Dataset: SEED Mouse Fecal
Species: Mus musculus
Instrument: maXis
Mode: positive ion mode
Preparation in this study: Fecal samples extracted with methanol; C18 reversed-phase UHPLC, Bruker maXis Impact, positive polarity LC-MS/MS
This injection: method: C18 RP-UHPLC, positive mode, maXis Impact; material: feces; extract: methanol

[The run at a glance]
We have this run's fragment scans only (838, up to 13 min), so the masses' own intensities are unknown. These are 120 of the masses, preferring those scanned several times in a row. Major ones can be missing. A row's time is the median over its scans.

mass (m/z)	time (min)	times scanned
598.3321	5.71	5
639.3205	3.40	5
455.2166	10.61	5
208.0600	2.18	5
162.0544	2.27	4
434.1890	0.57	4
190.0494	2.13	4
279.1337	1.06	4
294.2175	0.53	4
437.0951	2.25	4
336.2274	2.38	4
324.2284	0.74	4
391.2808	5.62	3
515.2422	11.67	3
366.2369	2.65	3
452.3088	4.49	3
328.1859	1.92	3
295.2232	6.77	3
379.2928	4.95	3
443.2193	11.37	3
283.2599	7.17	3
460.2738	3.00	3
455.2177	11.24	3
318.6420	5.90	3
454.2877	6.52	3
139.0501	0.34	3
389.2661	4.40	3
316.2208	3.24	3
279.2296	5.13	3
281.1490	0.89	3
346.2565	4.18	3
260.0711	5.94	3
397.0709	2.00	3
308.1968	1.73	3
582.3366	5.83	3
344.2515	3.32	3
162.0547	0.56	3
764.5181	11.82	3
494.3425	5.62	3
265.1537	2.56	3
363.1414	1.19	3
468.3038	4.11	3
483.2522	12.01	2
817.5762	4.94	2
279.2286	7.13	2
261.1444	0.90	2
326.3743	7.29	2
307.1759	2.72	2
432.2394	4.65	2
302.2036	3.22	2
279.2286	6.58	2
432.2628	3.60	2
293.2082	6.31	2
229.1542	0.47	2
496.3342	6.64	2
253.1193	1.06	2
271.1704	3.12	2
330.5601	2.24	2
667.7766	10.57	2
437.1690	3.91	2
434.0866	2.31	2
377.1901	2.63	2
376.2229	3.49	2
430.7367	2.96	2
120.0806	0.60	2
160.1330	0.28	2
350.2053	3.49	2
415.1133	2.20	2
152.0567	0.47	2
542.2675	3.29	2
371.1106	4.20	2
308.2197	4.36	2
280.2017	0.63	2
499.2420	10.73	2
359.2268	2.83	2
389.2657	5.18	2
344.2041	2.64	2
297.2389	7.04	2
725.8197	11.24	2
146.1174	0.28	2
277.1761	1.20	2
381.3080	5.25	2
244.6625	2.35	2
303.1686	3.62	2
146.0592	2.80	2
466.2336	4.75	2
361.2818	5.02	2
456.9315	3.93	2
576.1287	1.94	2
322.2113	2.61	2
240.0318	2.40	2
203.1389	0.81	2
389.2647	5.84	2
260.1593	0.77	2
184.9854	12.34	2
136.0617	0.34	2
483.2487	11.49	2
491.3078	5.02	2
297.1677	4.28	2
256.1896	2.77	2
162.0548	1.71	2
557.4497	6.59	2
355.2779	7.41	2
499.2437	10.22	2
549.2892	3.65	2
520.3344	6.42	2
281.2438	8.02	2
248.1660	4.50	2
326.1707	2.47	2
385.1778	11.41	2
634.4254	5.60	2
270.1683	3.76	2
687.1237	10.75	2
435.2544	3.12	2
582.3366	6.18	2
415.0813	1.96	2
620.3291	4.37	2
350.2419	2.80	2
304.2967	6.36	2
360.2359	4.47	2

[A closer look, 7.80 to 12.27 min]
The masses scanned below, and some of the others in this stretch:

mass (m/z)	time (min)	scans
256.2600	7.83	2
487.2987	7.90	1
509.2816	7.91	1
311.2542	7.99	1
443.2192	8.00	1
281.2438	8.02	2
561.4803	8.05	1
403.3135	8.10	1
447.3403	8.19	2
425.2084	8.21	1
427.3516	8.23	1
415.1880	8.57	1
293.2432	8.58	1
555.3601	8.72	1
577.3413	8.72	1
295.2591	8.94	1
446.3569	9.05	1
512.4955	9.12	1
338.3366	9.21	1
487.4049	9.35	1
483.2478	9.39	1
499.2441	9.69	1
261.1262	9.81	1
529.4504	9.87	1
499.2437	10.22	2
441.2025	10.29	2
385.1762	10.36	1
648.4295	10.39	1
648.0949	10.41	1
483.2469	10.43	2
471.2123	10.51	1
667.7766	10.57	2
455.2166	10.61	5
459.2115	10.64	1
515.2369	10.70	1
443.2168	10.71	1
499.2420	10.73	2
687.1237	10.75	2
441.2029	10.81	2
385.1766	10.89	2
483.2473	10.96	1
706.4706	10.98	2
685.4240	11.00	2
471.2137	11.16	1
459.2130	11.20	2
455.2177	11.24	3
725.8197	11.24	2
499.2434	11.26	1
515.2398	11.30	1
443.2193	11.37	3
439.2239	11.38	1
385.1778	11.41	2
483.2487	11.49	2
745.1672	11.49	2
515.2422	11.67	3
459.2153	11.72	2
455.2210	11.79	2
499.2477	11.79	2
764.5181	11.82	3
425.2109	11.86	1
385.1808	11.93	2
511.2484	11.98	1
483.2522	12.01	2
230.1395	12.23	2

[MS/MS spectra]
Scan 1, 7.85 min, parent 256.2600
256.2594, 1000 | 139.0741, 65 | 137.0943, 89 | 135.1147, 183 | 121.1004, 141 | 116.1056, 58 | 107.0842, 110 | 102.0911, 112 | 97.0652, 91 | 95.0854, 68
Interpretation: Best ion formula, uncertain: C16H34NO+. This scan alone may not settle the call. Confidence 0.89.
Annotated peaks: 95.0854 C7H11+ | 97.0652 C6H9O+ | 102.0911 C5H12NO+ | 107.0842 C8H11+ | 116.1056 C6H14NO+ | 121.1004 C9H13+ | 135.1147 C10H15+ | 256.2594 C16H34NO+ precursor

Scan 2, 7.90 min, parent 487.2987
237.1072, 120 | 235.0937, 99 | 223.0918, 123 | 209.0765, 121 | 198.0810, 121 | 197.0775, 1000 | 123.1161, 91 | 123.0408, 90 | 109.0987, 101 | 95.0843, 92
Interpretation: Best ion formula, uncertain: C29H43O6+. Confidence 0.75.
Annotated peaks: 95.0843 C7H11+ | 109.0987 C8H13+ | 123.1161 C9H15+ | 197.0775 C10H13O4+ | 235.0937 C13H15O4+

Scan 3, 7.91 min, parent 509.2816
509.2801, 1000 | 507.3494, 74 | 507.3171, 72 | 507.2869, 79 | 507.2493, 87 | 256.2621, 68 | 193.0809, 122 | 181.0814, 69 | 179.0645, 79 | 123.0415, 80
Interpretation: Best ion formula, uncertain: C29H42NaO6+. This scan alone may not settle the call. Confidence 0.73.
Annotated peaks: 181.0814 C8H14NaO3+ | 193.0809 C9H14NaO3+ | 509.2801 C29H42NaO6+ precursor

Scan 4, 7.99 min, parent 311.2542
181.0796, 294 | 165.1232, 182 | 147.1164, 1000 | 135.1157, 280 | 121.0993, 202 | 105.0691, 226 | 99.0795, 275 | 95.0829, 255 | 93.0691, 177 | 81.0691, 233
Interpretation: A weak lead: FA 18:2;O methyl ester, C19H34O3, [M+H]+. Confidence 0.53.
Annotated peaks: 81.0691 C6H9+ | 93.0691 C7H9+ | 99.0795 C6H11O+ | 105.0691 C8H9+ | 121.0993 C9H13+ | 135.1157 C10H15+ | 147.1164 C11H15+

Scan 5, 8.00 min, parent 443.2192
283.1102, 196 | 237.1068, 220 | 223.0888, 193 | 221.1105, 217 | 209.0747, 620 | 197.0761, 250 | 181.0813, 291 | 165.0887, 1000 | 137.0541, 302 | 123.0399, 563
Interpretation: Best ion formula, uncertain: C24H31N2O6+. The call may need more than this one scan. Confidence 0.54.
Annotated peaks: 123.0399 C2H7N2O4+ | 137.0541 C3H9N2O4+ | 165.0887 C10H13O2+ | 181.0813 C5H13N2O5+ | 197.0761 C5H13N2O6+ | 209.0747 C6H13N2O6+ | 221.1105 C8H17N2O5+ | 223.0888 C7H15N2O6+ | 237.1068 C8H17N2O6+ | 283.1102 C21H15O+

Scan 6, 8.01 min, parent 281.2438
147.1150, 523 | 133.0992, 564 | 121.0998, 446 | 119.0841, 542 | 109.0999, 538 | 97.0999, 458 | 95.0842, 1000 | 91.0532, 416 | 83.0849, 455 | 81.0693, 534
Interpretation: Composition C18H33O2+; not identified further. Confidence 1.00. Class: Fatty Acyls.
Annotated peaks: 81.0693 C6H9+ | 83.0849 C6H11+ | 91.0532 C7H7+ | 95.0842 C7H11+ | 97.0999 C7H13+ | 109.0999 C8H13+ | 119.0841 C9H11+ | 121.0998 C9H13+ | 133.0992 C10H13+ | 147.1150 C11H15+

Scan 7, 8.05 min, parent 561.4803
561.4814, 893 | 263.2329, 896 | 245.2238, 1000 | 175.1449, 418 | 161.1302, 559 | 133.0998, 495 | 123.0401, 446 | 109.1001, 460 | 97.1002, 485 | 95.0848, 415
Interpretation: Best ion formula, uncertain: C36H65O4+. Confidence 0.75.
Annotated peaks: 95.0848 C7H11+ | 97.1002 C7H13+ | 109.1001 C8H13+ | 133.0998 C10H13+ | 161.1302 C12H17+ | 245.2238 C18H29+ | 263.2329 C18H31O+ | 561.4814 C36H65O4+ precursor

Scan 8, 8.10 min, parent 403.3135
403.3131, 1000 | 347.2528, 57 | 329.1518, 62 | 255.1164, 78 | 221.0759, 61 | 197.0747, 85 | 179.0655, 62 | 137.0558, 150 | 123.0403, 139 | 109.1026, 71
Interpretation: Precursor loses C4H8 to 347.2528. No formula scored well. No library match.

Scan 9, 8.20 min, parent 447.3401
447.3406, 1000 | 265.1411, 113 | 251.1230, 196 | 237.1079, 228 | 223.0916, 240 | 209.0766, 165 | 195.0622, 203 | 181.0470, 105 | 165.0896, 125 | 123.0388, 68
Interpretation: Best ion formula, uncertain: C26H48NaO4+. This scan alone may not settle the call. Confidence 0.79.
Annotated peaks: 209.0766 C9H14NaO4+ | 223.0916 C10H16NaO4+ | 251.1230 C12H20NaO4+ | 265.1411 C13H22NaO4+ | 447.3406 C26H48NaO4+ precursor
Chance of each structure for C26H48O4 [M+Na]+: DINCH, CC(C)CCCCCCOC(=O)C1CCCCC1C(=O)OCCCCCCC(C)C, p=17% | none of these, p=83%

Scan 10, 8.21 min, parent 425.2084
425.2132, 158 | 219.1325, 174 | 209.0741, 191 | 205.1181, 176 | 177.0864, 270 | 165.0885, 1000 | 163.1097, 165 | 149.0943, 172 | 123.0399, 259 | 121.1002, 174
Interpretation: Tentative formulas, best first: C17H33N2O10+, score 0.13. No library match.

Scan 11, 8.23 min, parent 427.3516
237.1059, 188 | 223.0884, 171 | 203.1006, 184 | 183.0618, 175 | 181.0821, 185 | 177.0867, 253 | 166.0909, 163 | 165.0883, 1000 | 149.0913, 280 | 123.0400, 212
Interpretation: Composition C29H47O2+; not identified further. This scan alone may not settle the call. Some main peaks are unassigned, so the spectrum may be mixed.

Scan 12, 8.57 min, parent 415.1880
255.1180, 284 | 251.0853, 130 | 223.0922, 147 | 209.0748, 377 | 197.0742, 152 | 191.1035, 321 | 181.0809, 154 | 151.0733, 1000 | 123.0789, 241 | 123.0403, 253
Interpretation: Tentative formulas, best first: C19H31N2O6S+, score 0.10. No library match.

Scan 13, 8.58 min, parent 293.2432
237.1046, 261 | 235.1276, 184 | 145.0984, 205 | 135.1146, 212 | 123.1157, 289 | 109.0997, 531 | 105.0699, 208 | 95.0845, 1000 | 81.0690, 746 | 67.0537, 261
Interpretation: C19H33O2+; most likely C19H32O2 as [M+H]+. No structure assigned. Confidence 0.89. Class: Fatty Acyls.
Annotated peaks: 67.0537 C5H7+ | 81.0690 C6H9+ | 95.0845 C7H11+ | 105.0699 C8H9+ | 109.0997 C8H13+ | 123.1157 C9H15+ | 135.1146 C10H15+ | 145.0984 C11H13+

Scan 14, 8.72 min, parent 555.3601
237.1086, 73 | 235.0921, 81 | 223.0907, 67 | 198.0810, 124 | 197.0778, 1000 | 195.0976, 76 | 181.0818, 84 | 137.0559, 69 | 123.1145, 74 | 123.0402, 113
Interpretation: Tentative formulas, best first: C29H51N2O8+, score 0.45. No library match.

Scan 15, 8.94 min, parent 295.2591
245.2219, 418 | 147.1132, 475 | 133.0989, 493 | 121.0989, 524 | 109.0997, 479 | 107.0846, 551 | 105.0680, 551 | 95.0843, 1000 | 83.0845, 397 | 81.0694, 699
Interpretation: Composition C19H35O2+; not identified further. Confidence 0.94. Class: Fatty Acyls.
Annotated peaks: 81.0694 C6H9+ | 83.0845 C6H11+ | 95.0843 C7H11+ | 105.0680 C8H9+ | 107.0846 C8H11+ | 109.0997 C8H13+ | 121.0989 C9H13+ | 133.0989 C10H13+

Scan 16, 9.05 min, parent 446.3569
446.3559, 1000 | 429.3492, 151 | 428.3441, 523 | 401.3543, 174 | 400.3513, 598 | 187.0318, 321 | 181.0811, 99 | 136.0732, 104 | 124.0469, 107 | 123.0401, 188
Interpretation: Precursor loses H2O to 428.3441, CH2O2 to 400.3513. No formula scored well. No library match.

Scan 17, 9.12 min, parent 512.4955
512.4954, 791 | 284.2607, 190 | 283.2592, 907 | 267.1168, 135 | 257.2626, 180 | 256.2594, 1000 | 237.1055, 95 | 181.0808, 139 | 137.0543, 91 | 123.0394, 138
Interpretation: Best ion formula, uncertain: C32H66NO3+. This scan alone may not settle the call. Confidence 0.74.
Annotated peaks: 256.2594 C16H34NO+ | 283.2592 C18H35O2+ | 512.4954 C32H66NO3+ precursor

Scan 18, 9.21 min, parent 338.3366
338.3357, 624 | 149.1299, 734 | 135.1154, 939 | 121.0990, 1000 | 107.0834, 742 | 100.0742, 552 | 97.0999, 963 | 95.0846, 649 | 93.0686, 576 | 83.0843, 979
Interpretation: Best ion formula, uncertain: C22H44NO+. Confidence 0.80.
Annotated peaks: 83.0843 C6H11+ | 93.0686 C7H9+ | 95.0846 C7H11+ | 97.0999 C7H13+ | 100.0742 C5H10NO+ | 107.0834 C8H11+ | 121.0990 C9H13+ | 135.1154 C10H15+ | 149.1299 C11H17+

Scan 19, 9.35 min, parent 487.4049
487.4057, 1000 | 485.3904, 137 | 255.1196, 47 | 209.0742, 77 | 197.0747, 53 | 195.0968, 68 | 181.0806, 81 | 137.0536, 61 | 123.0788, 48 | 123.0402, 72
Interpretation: No formula scored well. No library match.

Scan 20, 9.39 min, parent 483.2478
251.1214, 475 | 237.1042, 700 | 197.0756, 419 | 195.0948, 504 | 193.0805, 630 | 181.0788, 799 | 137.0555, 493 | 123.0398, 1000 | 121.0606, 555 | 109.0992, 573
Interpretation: Best ion formula, uncertain: C23H40NaO9+. This scan alone may not settle the call. Confidence 0.60.
Annotated peaks: 121.0606 C6H10NaO+ | 123.0398 C5H8NaO2+ | 137.0555 C6H10NaO2+ | 193.0805 C9H14NaO3+ | 197.0756 C8H14NaO4+ | 251.1214 C12H20NaO4+

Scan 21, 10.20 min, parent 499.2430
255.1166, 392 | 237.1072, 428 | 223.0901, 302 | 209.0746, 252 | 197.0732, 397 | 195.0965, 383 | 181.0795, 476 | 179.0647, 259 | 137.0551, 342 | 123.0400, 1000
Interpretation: Best ion formula, uncertain: C23H40NaO10+. This scan alone may not settle the call. Confidence 0.69.
Annotated peaks: 123.0400 C5H8NaO2+ | 137.0551 C6H10NaO2+ | 195.0965 C9H16NaO3+ | 237.1072 C11H18NaO4+

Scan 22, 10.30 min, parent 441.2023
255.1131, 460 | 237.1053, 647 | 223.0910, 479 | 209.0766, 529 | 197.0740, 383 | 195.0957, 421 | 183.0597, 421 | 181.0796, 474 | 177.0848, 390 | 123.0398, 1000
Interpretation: C20H34NaO9+; most likely C20H34O9 as [M+Na]+. No structure assigned. This scan alone may not settle the call. Confidence 0.79.
Annotated peaks: 123.0398 C5H8NaO2+ | 183.0597 C7H12NaO4+ | 209.0766 C9H14NaO4+ | 223.0910 C10H16NaO4+

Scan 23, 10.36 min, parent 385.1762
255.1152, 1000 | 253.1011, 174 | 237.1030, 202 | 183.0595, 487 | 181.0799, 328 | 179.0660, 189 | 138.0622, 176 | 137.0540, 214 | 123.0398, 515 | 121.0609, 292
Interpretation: Tentative formulas, best first: C18H29N2O5S+, score 0.12. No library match.

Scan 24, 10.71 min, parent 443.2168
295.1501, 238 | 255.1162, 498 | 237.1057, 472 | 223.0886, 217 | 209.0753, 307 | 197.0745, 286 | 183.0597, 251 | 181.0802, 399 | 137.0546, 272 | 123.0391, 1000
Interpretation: Best ion formula, uncertain: C20H36NaO9+. Another ion of the same compound would help confirm this. Confidence 0.62.
Annotated peaks: 123.0391 C5H8NaO2+ | 183.0597 C7H12NaO4+ | 209.0753 C9H14NaO4+ | 237.1057 C11H18NaO4+ | 255.1162 C11H20NaO5+ | 295.1501 C14H24NaO5+

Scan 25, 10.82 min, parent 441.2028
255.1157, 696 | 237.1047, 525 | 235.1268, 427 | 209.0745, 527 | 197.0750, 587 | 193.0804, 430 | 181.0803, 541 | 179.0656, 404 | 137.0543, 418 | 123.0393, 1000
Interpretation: C20H34NaO9+; most likely C20H34O9 as [M+Na]+. No structure assigned. This scan alone may not settle the call. Confidence 0.74.
Annotated peaks: 123.0393 C5H8NaO2+ | 179.0656 C8H12NaO3+ | 193.0804 C9H14NaO3+ | 197.0750 C8H14NaO4+ | 235.1268 C12H20NaO3+

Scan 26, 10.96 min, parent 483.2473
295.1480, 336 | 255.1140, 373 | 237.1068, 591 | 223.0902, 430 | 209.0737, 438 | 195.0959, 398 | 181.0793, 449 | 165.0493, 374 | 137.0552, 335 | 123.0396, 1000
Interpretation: Best ion formula, uncertain: C23H40NaO9+. This scan alone may not settle the call. Confidence 0.68.
Annotated peaks: 123.0396 C5H8NaO2+ | 137.0552 C6H10NaO2+ | 165.0493 C7H10NaO3+ | 195.0959 C9H16NaO3+ | 223.0902 C10H16NaO4+ | 237.1068 C11H18NaO4+ | 295.1480 C14H24NaO5+

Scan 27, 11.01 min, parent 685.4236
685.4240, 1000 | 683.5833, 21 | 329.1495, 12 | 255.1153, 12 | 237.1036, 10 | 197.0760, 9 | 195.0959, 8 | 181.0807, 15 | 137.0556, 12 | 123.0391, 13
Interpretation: Best ion formula, uncertain: C42H63NaO4P+. Another ion of the same compound would help confirm this.

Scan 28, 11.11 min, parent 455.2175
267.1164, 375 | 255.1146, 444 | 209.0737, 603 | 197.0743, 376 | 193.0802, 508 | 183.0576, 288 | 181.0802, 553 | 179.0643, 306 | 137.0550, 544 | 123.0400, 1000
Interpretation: Best ion formula, uncertain: C21H36NaO9+. This scan alone may not settle the call.

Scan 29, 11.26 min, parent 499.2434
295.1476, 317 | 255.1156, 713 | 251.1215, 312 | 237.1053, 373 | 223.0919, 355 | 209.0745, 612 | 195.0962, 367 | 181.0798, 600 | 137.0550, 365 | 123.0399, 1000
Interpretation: Best ion formula, uncertain: C23H40NaO10+. This scan alone may not settle the call. Confidence 0.70.
Annotated peaks: 123.0399 C5H8NaO2+ | 137.0550 C6H10NaO2+ | 195.0962 C9H16NaO3+ | 223.0919 C10H16NaO4+ | 251.1215 C12H20NaO4+ | 295.1476 C14H24NaO5+

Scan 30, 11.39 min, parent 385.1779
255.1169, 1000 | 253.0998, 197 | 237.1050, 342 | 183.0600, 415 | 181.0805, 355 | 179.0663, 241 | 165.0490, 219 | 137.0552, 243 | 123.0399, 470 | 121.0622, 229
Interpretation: Best ion formula, uncertain: C17H30NaO8+. Confidence 0.60.
Annotated peaks: 123.0399 C5H8NaO2+ | 137.0552 C6H10NaO2+ | 179.0663 C8H12NaO3+ | 181.0805 C8H14NaO3+ | 183.0600 C7H12NaO4+ | 255.1169 C11H20NaO5+

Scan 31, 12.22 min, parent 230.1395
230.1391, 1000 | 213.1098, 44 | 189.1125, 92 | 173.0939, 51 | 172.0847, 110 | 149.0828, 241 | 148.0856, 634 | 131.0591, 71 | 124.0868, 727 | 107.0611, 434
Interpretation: Composition C12H16N5+; not identified further. Confidence 1.00. Class: Diazines.
Annotated peaks: 107.0611 C6H7N2+ | 124.0868 C6H10N3+ | 131.0591 C8H7N2+ | 148.0856 C8H10N3+ | 149.0828 C7H9N4+ | 172.0847 C10H10N3+ | 189.1125 C10H13N4+ | 213.1098 C12H13N4+ | 230.1391 C12H16N5+ precursor

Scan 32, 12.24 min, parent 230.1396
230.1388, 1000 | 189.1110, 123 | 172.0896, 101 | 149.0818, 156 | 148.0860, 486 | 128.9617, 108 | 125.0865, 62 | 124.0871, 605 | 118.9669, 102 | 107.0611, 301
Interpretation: Composition C12H16N5+; not identified further. Confidence 1.00.
Annotated peaks: 107.0611 C6H7N2+ | 124.0871 C6H10N3+ | 148.0860 C8H10N3+ | 149.0818 C7H9N4+ | 189.1110 C10H13N4+ | 230.1388 C12H16N5+ precursor

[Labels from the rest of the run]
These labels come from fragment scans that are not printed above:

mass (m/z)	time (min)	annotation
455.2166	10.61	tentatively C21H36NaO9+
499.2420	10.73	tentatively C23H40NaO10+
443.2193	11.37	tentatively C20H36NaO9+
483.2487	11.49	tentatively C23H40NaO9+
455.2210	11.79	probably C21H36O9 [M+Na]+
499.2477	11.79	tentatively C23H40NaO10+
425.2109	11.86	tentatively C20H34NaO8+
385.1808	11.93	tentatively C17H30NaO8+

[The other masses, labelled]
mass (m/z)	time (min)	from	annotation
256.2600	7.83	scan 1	tentatively C16H34NO+
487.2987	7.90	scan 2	tentatively C29H43O6+
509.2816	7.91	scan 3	tentatively C29H42NaO6+
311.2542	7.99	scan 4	tentatively FA 18:2;O methyl ester, C19H34O3 [M+H]+
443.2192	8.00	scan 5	tentatively C24H31N2O6+
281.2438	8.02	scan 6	C18H33O2+
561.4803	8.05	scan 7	tentatively C36H65O4+
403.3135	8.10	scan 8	unassigned
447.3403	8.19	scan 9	tentatively C26H48NaO4+
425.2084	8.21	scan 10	unassigned
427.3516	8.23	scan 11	probably C29H47O2+ (the spectrum may be mixed)
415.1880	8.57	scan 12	unassigned
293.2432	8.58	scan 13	probably C19H32O2 [M+H]+
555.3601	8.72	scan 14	unassigned
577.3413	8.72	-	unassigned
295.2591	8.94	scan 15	C19H35O2+
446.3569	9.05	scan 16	unassigned
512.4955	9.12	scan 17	tentatively C32H66NO3+
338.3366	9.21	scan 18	tentatively C22H44NO+
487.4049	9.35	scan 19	unassigned
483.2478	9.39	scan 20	tentatively C23H40NaO9+
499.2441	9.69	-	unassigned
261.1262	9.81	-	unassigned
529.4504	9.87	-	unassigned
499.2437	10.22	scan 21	tentatively C23H40NaO10+
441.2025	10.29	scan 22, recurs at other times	probably C20H34O9 [M+Na]+ (perhaps background, or a peak's tail)
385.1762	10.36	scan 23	unassigned
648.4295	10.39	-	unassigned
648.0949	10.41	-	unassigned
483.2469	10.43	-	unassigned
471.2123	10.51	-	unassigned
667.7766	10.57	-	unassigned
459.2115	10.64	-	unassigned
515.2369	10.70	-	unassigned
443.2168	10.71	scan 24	tentatively C20H36NaO9+
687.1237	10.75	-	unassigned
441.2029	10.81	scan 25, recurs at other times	probably C20H34O9 [M+Na]+ (perhaps background, or a peak's tail)
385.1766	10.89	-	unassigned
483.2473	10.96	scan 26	tentatively C23H40NaO9+
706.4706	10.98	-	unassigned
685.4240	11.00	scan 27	tentatively C42H63NaO4P+
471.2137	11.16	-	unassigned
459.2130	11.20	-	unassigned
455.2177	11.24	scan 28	tentatively C21H36NaO9+
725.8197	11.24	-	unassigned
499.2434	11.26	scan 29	tentatively C23H40NaO10+
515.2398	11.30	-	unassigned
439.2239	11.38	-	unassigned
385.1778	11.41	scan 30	tentatively C17H30NaO8+
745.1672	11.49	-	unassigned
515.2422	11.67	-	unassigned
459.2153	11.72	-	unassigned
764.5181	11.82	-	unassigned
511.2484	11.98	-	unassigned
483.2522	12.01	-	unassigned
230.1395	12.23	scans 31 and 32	C12H16N5+